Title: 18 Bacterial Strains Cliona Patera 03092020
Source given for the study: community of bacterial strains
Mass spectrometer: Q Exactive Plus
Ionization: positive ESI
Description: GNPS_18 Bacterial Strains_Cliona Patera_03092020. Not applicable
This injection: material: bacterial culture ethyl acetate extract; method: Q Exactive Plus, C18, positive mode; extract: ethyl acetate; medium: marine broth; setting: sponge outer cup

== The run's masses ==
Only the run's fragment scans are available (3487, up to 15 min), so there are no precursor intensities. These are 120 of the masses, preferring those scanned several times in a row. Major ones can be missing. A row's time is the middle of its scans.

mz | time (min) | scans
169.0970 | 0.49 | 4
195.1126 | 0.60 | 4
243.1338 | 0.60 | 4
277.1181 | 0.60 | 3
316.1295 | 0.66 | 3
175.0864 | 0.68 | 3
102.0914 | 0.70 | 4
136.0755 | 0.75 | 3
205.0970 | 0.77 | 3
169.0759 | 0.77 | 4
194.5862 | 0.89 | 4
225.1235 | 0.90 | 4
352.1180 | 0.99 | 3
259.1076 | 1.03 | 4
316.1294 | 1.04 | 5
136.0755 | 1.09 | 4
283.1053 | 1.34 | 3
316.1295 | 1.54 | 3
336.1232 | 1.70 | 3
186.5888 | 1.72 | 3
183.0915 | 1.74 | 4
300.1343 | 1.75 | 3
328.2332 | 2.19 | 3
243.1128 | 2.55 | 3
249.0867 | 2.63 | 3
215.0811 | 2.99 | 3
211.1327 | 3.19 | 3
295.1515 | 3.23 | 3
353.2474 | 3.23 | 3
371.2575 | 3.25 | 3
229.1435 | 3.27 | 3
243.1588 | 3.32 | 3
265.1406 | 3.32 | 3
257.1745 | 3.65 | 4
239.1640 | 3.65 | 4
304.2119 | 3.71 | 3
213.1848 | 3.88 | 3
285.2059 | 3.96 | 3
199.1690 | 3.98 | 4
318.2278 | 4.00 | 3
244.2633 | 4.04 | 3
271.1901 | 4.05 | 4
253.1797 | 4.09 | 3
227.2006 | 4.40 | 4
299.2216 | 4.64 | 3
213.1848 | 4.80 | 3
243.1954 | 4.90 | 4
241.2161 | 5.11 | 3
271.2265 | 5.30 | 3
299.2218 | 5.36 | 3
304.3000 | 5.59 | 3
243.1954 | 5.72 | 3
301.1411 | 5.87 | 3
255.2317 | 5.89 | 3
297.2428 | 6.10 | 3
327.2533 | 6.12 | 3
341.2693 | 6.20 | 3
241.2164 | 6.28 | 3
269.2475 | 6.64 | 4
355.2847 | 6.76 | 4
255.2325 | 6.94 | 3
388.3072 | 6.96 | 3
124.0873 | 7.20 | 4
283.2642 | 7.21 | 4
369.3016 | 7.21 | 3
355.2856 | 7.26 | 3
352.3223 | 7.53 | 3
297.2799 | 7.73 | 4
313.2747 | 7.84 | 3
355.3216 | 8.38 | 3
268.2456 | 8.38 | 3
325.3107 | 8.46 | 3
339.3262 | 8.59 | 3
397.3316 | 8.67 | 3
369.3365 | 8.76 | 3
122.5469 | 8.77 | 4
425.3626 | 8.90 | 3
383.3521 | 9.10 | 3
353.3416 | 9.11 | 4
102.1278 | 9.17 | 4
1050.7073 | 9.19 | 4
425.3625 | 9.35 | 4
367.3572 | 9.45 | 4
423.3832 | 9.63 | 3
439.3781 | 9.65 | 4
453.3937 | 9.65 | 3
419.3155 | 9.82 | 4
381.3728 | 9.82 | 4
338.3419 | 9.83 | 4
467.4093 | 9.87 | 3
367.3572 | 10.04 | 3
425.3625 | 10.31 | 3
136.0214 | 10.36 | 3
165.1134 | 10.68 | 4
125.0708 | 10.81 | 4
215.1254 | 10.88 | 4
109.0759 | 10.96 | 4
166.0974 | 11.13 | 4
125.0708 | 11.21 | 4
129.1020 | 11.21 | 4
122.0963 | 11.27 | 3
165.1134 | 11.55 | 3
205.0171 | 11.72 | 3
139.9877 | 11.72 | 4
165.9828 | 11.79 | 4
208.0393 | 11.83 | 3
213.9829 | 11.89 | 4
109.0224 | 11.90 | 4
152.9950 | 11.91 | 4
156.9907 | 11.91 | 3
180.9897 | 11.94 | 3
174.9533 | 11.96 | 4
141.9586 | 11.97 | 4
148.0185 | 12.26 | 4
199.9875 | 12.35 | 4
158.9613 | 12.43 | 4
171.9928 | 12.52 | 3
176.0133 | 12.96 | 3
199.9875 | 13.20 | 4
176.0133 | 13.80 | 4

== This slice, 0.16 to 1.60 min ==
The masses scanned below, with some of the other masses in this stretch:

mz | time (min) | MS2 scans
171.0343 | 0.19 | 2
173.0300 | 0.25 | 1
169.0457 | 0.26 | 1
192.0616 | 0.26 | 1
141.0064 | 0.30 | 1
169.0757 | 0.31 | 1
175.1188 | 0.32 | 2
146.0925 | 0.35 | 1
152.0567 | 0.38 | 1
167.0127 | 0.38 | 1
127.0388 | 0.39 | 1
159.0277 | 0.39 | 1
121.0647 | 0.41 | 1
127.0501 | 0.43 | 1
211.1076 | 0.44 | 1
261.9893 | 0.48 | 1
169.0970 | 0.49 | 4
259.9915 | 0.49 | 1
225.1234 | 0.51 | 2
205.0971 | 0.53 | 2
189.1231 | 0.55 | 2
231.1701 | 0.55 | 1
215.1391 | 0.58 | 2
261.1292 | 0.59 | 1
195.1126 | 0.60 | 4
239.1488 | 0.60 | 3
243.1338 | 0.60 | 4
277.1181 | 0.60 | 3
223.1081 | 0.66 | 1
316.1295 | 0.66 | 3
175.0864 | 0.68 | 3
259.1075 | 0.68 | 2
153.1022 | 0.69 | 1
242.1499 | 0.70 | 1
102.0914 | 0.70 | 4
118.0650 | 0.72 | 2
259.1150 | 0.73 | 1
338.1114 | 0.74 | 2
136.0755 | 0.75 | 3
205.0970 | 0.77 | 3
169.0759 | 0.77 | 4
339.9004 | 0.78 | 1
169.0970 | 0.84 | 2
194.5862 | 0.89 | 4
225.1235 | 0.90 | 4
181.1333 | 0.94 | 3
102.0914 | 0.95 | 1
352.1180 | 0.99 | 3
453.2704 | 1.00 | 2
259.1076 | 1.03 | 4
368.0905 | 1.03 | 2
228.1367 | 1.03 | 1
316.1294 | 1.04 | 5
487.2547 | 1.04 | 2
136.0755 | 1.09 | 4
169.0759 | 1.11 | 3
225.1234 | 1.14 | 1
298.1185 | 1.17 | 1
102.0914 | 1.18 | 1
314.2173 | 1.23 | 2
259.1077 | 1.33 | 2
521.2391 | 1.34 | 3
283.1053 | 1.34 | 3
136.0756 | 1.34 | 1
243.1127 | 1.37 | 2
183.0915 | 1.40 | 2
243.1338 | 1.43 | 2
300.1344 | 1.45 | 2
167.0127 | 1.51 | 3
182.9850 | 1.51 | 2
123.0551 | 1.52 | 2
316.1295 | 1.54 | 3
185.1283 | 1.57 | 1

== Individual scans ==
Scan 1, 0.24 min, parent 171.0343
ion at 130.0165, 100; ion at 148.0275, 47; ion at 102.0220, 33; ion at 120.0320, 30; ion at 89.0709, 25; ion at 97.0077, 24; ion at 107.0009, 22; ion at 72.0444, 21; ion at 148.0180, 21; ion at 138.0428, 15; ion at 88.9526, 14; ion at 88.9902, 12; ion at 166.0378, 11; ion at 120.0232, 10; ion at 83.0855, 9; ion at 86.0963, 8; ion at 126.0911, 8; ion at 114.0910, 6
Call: Unassigned.

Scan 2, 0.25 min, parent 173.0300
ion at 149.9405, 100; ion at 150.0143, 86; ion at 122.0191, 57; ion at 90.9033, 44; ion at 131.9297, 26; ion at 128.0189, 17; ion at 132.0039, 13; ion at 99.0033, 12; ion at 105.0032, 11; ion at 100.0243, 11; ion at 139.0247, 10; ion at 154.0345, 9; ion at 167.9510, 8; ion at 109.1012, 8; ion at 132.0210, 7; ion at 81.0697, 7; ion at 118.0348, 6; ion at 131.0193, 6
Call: Not annotated.

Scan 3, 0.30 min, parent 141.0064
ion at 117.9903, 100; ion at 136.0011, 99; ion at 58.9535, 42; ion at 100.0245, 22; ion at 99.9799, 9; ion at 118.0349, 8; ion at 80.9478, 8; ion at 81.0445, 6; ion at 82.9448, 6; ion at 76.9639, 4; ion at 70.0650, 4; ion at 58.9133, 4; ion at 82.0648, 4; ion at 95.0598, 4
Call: Reads as magnesium adduct ion (MgC4H6N2Cl+).

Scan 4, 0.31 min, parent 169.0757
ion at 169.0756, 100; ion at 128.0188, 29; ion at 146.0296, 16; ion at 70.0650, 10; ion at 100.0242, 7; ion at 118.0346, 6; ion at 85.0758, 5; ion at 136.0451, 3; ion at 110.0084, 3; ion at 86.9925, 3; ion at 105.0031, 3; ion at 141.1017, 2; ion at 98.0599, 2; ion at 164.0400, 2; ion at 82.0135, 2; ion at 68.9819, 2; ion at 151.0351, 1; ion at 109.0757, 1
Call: Best ion formula, uncertain: C11H9N2+. This spectrum alone may not be enough to confirm it.

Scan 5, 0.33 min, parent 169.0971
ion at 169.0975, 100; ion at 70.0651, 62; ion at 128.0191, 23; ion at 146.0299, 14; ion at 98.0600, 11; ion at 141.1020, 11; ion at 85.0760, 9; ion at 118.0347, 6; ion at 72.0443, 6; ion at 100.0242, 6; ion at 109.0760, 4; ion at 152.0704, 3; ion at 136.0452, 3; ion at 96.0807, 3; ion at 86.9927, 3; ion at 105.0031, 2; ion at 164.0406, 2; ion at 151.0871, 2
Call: [M+H]+ of C8H12N2O2; best candidate, uncertain: Cyclo(-Ala-Pro), CC1N=C(O)C2CCCN2C1=O. Likely class: Carboxylic acids and derivatives.
Peak formulas, by exact mass:
  70.0651 C4H8N+ (C4H5NO2 lost)
  72.0443 C3H6NO+ (C5H7NO lost)
  85.0760 C4H9N2+ (C4H4O2 lost)
  96.0807 C6H10N+ (C2H3NO2 lost)
  98.0600 C5H8NO+ (C3H5NO lost)
  109.0760 C6H9N2+ (C2H4O2 lost)
  141.1020 C7H13N2O+ (CO lost)
  152.0704 C8H10NO2+ (NH3 lost)
  169.0975 C8H13N2O2+ (precursor)
Structure candidates for C8H12N2O2 [M+H]+, most likely first:
  Cyclo(-Ala-Pro), CC1N=C(O)C2CCCN2C1=O 66%
  none of these 34%

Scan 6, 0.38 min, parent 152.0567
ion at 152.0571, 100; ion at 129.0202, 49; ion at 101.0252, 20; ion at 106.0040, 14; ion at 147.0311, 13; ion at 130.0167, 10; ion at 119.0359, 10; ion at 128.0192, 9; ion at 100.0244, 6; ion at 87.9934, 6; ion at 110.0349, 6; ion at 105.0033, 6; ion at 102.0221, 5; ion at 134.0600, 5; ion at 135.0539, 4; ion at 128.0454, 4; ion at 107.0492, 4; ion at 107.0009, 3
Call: Composition C5H6N5O+; not identified further.

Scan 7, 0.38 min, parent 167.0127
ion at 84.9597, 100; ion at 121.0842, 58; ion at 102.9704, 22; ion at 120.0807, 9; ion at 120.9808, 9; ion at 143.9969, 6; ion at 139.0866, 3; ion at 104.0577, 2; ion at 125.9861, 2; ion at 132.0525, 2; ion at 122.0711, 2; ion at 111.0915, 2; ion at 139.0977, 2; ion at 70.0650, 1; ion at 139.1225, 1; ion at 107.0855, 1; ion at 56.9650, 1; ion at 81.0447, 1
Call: Reads as calcium adduct ion (CaC5H7N2O2+). This scan alone may not settle the call.

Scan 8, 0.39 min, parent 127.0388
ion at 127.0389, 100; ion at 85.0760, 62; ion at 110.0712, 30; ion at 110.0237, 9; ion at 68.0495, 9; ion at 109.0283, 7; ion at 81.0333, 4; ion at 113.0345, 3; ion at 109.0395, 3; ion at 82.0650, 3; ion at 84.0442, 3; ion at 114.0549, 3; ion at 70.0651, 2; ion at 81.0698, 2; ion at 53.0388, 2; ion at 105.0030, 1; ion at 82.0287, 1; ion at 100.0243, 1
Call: Composition C6H7O3+; not identified further. This scan alone may not settle the call.

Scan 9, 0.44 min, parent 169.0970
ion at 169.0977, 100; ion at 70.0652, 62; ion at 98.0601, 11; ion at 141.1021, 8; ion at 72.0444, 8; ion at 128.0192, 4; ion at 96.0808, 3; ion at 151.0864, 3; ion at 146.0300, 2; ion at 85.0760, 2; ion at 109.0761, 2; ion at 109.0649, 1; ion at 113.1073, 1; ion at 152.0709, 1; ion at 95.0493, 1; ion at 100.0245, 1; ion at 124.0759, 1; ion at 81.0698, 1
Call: Likely Cyclo(-Ala-Pro), CC1N=C(O)C2CCCN2C1=O (C8H12N2O2, [M+H]+). Likely class: Carboxylic acids and derivatives.
Peak formulas, by exact mass:
  70.0652 C4H8N+ pyrrolinium (proline/pyrrolidine immonium)
  72.0444 C3H6NO+ (C5H7NO lost)
  96.0808 C6H10N+ (C2H3NO2 lost)
  98.0601 C5H8NO+ (C3H5NO lost)
  141.1021 C7H13N2O+ (CO lost)
  151.0864 C8H11N2O+ (H2O lost)
  169.0977 C8H13N2O2+ (precursor)
Structure candidates for C8H12N2O2 [M+H]+, most likely first:
  Cyclo(-Ala-Pro), CC1N=C(O)C2CCCN2C1=O 71%
  none of these 29%

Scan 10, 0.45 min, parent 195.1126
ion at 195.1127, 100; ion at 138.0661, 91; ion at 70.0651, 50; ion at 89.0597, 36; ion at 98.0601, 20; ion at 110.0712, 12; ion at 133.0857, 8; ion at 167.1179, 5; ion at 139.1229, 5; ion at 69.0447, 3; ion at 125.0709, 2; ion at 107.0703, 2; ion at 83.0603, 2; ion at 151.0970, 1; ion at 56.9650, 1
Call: Best ion formula, uncertain: C10H15N2O2+.
Peak formulas, by exact mass:
  70.0651 C4H8N+
  98.0601 C5H8NO+ (C5H7NO lost)
  139.1229 C8H15N2+ (C2O2 lost)
  167.1179 C9H15N2O+ (CO lost)
  195.1127 C10H15N2O2+ (precursor)

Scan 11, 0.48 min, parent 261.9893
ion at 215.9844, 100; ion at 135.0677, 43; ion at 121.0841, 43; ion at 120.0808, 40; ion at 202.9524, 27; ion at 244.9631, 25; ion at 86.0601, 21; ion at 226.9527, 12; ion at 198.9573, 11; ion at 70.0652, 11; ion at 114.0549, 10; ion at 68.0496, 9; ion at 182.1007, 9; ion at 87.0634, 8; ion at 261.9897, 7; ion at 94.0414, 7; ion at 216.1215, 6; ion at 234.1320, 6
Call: Neutral losses: NH3 to 244.9631, H2O + NH3 to 226.9527, CH2O2 to 215.9844.

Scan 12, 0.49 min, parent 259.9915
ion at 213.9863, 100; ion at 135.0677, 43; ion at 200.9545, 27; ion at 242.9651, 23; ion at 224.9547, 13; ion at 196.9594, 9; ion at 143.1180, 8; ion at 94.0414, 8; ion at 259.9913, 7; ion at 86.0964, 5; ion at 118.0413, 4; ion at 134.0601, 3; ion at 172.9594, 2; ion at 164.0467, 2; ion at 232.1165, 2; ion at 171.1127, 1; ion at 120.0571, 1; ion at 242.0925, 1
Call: Likely 3-Bromo-tyrosine, NC(Cc1ccc(O)c(Br)c1)C(=O)O (C9H10BrNO3, [M+H]+). Likely class: Carboxylic acids and derivatives.
Peak formulas, by exact mass:
  135.0677 C8H9NO+•
  196.9594 C8H6BrO+ (CH5NO2 lost)
  200.9545 C7H6BrO2+ (C2H5NO lost)
  213.9863 C8H9BrNO+ (CH2O2 lost)
  224.9547 C9H6BrO2+ (H2O + NH3 lost)
  242.9651 C9H8BrO3+ (NH3 lost)
  259.9913 C9H11BrNO3+ (precursor)
Structure candidates for C9H10BrNO3 [M+H]+, most likely first:
  3-Bromo-tyrosine, NC(Cc1ccc(O)c(Br)c1)C(=O)O 74%
  none of these 26%

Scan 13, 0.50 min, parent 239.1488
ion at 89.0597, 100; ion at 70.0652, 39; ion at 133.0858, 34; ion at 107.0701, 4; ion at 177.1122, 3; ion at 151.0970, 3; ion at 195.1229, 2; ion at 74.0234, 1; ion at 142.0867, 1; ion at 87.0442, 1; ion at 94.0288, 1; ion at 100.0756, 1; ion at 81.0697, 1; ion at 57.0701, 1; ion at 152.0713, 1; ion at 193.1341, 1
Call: Fragments with one fitting formula: 133.0858 C6H13O3+, 89.0597 C4H9O2+, 70.0652 C4H8N+. Often a marker: 133.0858 (polyethylene glycol unit), 89.0597 (polyethylene glycol unit), 70.0652 (proline immonium); isomers are possible.

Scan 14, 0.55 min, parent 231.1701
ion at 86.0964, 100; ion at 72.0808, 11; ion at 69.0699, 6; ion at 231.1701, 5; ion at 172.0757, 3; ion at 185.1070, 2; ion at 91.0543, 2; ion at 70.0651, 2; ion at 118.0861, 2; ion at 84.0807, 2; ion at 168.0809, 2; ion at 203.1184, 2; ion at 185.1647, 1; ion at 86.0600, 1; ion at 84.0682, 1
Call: [M+H]+ of C11H22N2O3; a weak lead is H-Ile-Val-OH, CCC(C)C(N)C(=O)NC(C(=O)O)C(C)C or something close to it. Likely class: Carboxylic acids and derivatives.
Peak formulas, by exact mass:
  69.0699 C5H9+
  72.0808 C4H10N+
  86.0964 C5H12N+
  231.1701 C11H23N2O3+ (precursor)

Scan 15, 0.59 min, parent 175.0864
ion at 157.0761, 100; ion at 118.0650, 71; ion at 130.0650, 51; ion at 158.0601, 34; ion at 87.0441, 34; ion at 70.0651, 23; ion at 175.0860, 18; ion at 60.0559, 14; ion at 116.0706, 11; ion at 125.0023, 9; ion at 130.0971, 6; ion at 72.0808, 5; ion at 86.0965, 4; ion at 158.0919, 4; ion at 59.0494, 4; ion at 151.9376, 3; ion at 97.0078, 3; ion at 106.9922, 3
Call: [M+H]+ of C10H10N2O; best candidate, uncertain: 2-amino-1-(1H-indol-3-yl)ethanone, NCC(=O)c1c[nH]c2ccccc12.
Peak formulas, by exact mass:
  59.0494 C3H7O+
  70.0651 C4H8N+
  118.0650 C8H8N+ (C2H3NO lost)
  130.0650 C9H8N+ (CH3NO lost)
  157.0761 C10H9N2+ (H2O lost)
  158.0601 C10H8NO+ (NH3 lost)
  175.0860 C10H11N2O+ (precursor)
Structure candidates for C10H10N2O [M+H]+, most likely first:
  2-amino-1-(1H-indol-3-yl)ethanone, NCC(=O)c1c[nH]c2ccccc12 66%
  none of these 34%

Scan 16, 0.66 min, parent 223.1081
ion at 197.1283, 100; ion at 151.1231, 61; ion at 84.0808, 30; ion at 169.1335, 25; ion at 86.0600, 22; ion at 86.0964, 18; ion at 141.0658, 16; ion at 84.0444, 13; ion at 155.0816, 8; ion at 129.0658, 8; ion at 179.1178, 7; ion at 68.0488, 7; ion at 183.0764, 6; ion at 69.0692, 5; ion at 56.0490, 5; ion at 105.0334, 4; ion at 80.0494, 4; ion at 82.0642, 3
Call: Best ion formula, uncertain: C11H15N2O3+. Another ion of the same compound would help confirm this.
Peak formulas, by exact mass:
  56.0490 C3H6N+
  68.0488 C4H6N+
  69.0692 C5H9+
  84.0444 C4H6NO+
  84.0808 C5H10N+
  86.0600 C4H8NO+
  86.0964 C5H12N+
  129.0658 C5H9N2O2+ (C6H6O lost)
  141.0658 C6H9N2O2+ (C5H6O lost)
  151.1231 C9H15N2+ (C2O3 lost)
  155.0816 C7H11N2O2+ (C4H4O lost)
  179.1178 C10H15N2O+ (CO2 lost)
  183.0764 C8H11N2O3+ (C3H4 lost)

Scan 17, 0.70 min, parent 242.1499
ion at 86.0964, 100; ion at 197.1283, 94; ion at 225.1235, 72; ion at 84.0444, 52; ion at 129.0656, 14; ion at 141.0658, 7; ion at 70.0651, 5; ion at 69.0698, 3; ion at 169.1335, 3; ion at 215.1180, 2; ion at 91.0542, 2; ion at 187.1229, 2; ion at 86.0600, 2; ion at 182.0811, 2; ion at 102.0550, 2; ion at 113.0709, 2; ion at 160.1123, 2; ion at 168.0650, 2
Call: [M+H]+ of C11H19N3O3; a weak lead is CC(C)CC1NC(=O)C(CCC(N)=O)NC1=O or something close to it. Likely class: Carboxylic acids and derivatives.
Peak formulas, by exact mass:
  70.0651 C4H8N+
  84.0444 C4H6NO+
  86.0964 C5H12N+
  129.0656 C5H9N2O2+
  141.0658 C6H9N2O2+
  197.1283 C10H17N2O2+ (CH3NO lost)
  225.1235 C11H17N2O3+ (NH3 lost)

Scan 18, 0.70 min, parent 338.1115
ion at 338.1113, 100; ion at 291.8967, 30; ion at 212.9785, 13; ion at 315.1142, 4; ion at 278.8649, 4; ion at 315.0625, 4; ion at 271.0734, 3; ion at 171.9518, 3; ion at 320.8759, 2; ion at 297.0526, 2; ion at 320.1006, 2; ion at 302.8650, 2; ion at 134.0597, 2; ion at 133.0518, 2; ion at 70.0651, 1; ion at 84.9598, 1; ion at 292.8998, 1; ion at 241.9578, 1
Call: Composition C16H17N3NaO4+; not identified further. Another ion of the same compound would help confirm this.

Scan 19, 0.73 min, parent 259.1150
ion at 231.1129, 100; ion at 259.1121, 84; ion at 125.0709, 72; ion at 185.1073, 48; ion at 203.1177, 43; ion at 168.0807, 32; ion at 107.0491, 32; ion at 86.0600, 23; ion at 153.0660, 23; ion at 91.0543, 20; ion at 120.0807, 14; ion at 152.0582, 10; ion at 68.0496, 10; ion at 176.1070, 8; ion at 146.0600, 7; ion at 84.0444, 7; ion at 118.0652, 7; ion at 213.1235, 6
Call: Fragments with one fitting formula: 153.0660 C7H9N2O2+, 125.0709 C6H9N2O+, 120.0807 C8H10N+, 118.0652 C8H8N+, 107.0491 C7H7O+, 91.0543 C7H7+, 86.0600 C4H8NO+, 84.0444 C4H6NO+, 68.0496 C4H6N+. Often a marker: 91.0543 (benzyl or tropylium); isomers are possible.

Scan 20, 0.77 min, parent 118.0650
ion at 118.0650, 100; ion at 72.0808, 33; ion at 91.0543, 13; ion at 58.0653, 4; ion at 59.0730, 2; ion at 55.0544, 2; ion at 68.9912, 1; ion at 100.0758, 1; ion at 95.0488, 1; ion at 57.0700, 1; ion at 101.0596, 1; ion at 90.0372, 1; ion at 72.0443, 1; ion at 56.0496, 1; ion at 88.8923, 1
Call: Best ion formula, uncertain: C8H8N+. Possibly formed in the source.

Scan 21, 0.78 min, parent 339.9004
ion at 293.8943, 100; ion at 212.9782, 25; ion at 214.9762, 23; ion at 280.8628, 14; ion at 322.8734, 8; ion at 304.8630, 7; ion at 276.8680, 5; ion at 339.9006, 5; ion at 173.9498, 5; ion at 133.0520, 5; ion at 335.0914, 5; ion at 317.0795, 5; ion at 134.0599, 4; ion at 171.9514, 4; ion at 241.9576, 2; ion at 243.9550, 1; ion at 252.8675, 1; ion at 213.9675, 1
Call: Reads as inorganic or metal-containing ion.

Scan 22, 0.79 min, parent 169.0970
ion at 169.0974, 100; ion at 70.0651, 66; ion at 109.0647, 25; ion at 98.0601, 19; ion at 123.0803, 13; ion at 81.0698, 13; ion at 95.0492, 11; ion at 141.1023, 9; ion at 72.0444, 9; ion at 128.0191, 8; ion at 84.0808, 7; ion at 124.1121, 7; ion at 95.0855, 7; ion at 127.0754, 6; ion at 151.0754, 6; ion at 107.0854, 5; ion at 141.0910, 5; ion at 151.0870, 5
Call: [M+H]+ of C8H12N2O2; best candidate, uncertain: Cyclo(-Ala-Pro), CC1N=C(O)C2CCCN2C1=O.
Peak formulas, by exact mass:
  70.0651 C4H8N+ (C4H5NO2 lost)
  72.0444 C3H6NO+ (C5H7NO lost)
  81.0698 C6H9+ (C2H4N2O2 lost)
  84.0808 C5H10N+ (C3H3NO2 lost)
  95.0492 C6H7O+ (C2H6N2O lost)
  95.0855 C7H11+ (CH2N2O2 lost)
  98.0601 C5H8NO+ (C3H5NO lost)
  109.0647 C7H9O+ (CH4N2O lost)
  127.0754 C7H11O2+ (CH2N2 lost)
  141.1023 C7H13N2O+ (CO lost)
  151.0870 C8H11N2O+ (H2O lost)
  169.0974 C8H13N2O2+ (precursor)
Structure candidates for C8H12N2O2 [M+H]+, most likely first:
  Cyclo(-Ala-Pro), CC1N=C(O)C2CCCN2C1=O 60%
  none of these 40%

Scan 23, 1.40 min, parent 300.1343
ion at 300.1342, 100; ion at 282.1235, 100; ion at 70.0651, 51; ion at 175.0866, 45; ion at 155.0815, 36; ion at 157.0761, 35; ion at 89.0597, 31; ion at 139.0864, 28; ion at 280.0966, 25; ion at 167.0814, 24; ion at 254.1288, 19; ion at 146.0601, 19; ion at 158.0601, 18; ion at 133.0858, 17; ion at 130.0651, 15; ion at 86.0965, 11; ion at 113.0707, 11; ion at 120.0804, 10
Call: [M+H]+ of C16H17N3O3; a weak lead is O=C1C2CC3(O)c4ccccc4NC3N2C(=O)C2CCCN12 or something close to it. Likely class: Indoles and derivatives.
Peak formulas, by exact mass:
  70.0651 C4H8N+
  86.0965 C5H12N+
  113.0707 C5H9N2O+
  120.0804 C8H10N+
  130.0651 C9H8N+
  139.0864 C7H11N2O+
  146.0601 C9H8NO+
  155.0815 C7H11N2O2+
  157.0761 C10H9N2+
  158.0601 C10H8NO+
  167.0814 C8H11N2O2+
  175.0866 C10H11N2O+
  254.1288 C15H16N3O+ (CH2O2 lost)
  282.1235 C16H16N3O2+ (H2O lost)
  300.1342 C16H18N3O3+ (precursor)

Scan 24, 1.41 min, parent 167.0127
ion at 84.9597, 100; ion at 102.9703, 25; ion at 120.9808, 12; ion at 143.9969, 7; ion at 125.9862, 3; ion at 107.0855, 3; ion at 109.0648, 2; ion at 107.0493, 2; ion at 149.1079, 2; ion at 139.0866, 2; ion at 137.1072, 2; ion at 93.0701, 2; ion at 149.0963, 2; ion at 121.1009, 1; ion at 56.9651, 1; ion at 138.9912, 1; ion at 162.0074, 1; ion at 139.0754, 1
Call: Reads as inorganic or metal-containing ion.

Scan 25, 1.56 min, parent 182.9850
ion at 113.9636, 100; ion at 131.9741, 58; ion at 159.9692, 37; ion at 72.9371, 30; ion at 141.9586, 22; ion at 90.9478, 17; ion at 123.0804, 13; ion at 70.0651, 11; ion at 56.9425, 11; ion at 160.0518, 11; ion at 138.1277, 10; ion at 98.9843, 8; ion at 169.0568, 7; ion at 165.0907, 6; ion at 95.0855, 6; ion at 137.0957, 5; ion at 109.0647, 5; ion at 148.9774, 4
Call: Reads as inorganic or metal-containing ion. This scan alone may not settle the call.

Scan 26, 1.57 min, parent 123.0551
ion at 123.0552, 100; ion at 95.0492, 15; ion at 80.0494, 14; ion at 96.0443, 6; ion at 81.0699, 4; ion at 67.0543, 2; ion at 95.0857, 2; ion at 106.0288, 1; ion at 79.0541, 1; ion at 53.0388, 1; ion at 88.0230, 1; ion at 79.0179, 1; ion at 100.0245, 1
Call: Composition C6H7N2O+; not identified further. Likely class: Pyridines and derivatives.
Peak formulas, by exact mass:
  53.0388 C4H5+ (C2H2N2O lost)
  67.0543 C5H7+ (CN2O lost)
  80.0494 C5H6N+ (HNCO lost)
  96.0443 C5H6NO+ (HCN lost)
  106.0288 C6H4NO+ (NH3 lost)
  123.0552 C6H7N2O+ (precursor)

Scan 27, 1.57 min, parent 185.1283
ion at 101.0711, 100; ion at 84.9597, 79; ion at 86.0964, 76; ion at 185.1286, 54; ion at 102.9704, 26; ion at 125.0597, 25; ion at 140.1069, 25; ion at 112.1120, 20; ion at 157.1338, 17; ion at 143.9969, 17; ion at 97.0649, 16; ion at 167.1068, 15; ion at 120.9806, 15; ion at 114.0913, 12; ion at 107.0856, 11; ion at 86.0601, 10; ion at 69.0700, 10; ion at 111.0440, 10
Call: Best ion formula, uncertain: C9H17N2O2+. Likely class: Carboxylic acids and derivatives.
Peak formulas, by exact mass:
  69.0700 C5H9+
  86.0601 C4H8NO+ (C5H9NO lost)
  86.0964 C5H12N+ (C4H5NO2 lost)
  97.0649 C6H9O+ (C3H8N2O lost)
  101.0711 C4H9N2O+ (C5H8O lost)
  107.0856 C8H11+ (CH6N2O2 lost)
  111.0440 C6H7O2+ (C3H10N2 lost)
  112.1120 C7H14N+ (C2H3NO2 lost)
  114.0913 C6H12NO+ (C3H5NO lost)
  125.0597 C7H9O2+ (C2H8N2 lost)
  140.1069 C8H14NO+ (CH3NO lost)
  157.1338 C8H17N2O+ (CO lost)
  185.1286 C9H17N2O2+ (precursor)

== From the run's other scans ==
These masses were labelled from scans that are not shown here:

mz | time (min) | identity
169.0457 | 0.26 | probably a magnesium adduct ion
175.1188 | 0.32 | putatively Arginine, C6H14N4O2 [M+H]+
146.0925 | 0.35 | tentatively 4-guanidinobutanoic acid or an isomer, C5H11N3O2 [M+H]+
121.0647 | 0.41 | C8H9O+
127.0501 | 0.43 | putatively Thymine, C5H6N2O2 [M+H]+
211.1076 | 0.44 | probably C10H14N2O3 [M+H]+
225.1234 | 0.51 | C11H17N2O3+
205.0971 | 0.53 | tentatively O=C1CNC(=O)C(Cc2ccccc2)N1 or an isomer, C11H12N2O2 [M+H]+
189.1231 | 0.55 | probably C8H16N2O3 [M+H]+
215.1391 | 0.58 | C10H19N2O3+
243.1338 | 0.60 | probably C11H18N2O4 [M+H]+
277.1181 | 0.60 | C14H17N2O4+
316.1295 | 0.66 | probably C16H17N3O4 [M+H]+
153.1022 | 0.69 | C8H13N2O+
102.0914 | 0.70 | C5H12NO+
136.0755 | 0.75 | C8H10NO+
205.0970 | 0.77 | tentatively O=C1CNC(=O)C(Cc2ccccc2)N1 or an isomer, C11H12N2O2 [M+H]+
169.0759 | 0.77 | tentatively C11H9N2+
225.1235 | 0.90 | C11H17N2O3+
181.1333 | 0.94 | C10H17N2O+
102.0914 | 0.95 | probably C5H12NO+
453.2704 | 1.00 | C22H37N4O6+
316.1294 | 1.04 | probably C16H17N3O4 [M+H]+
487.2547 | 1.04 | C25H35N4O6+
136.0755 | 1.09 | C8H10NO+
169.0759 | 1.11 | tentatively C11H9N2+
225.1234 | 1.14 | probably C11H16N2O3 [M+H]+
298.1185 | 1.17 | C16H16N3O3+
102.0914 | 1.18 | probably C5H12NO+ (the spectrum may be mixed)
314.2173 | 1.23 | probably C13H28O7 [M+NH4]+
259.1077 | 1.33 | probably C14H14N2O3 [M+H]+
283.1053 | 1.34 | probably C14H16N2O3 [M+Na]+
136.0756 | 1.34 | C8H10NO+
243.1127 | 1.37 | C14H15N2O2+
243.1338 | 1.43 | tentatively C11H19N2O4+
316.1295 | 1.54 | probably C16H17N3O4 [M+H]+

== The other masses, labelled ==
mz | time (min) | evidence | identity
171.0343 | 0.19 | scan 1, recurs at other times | unknown (perhaps background, or a peak's tail)
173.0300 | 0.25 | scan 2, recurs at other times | unknown (perhaps background, or a peak's tail)
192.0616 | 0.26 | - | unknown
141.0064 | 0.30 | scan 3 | probably a magnesium adduct ion
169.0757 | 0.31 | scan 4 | tentatively C11H9N2+
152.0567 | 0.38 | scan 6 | probably C5H6N5O+
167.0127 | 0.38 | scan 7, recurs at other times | probably a calcium adduct ion (perhaps background, or a peak's tail)
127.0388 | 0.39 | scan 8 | probably C6H7O3+
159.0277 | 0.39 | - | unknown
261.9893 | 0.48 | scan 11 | unknown
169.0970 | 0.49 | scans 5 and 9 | likely Cyclo(-Ala-Pro), C8H12N2O2 [M+H]+
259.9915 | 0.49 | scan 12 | likely 3-Bromo-tyrosine, C9H10BrNO3 [M+H]+
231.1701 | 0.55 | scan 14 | tentatively H-Ile-Val-OH or an isomer, C11H22N2O3 [M+H]+
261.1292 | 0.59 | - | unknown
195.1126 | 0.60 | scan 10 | tentatively C10H15N2O2+
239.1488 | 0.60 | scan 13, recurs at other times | unknown (perhaps background, or a peak's tail)
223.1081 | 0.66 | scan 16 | tentatively C11H15N2O3+
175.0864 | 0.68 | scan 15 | tentatively 2-amino-1-(1H-indol-3-yl)ethanone, C10H10N2O [M+H]+
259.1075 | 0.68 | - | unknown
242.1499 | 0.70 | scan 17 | tentatively CC(C)CC1NC(=O)C(CCC(N)=O)NC1=O or an isomer, C11H19N3O3 [M+H]+
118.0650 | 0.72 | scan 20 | tentatively C8H8N+
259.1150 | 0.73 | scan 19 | unknown
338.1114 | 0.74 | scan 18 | probably C16H17N3NaO4+
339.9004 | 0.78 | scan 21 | probably an inorganic or metal-containing ion
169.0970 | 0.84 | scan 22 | tentatively Cyclo(-Ala-Pro), C8H12N2O2 [M+H]+
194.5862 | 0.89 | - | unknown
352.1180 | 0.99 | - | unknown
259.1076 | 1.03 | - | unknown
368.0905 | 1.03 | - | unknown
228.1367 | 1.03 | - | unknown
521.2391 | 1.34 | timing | probably [2M+H]+ of the molecule that gives 283.1053 (C14H16N2O3)
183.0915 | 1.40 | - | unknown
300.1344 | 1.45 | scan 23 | tentatively O=C1C2CC3(O)c4ccccc4NC3N2C(=O)C2CCCN12 or an isomer, C16H17N3O3 [M+H]+
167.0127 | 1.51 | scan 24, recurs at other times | probably an inorganic or metal-containing ion (perhaps background, or a peak's tail)
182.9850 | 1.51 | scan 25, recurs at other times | probably an inorganic or metal-containing ion (perhaps background, or a peak's tail)
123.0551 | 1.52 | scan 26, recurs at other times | C6H7N2O+ (perhaps background, or a peak's tail)
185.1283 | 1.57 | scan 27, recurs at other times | tentatively C9H17N2O2+ (perhaps background, or a peak's tail)

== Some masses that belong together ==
- At 1.34 min, 2 masses probably come from one molecule, C14H16N2O3: 283.1053 [M+Na]+ and 521.2391 [2M+H]+.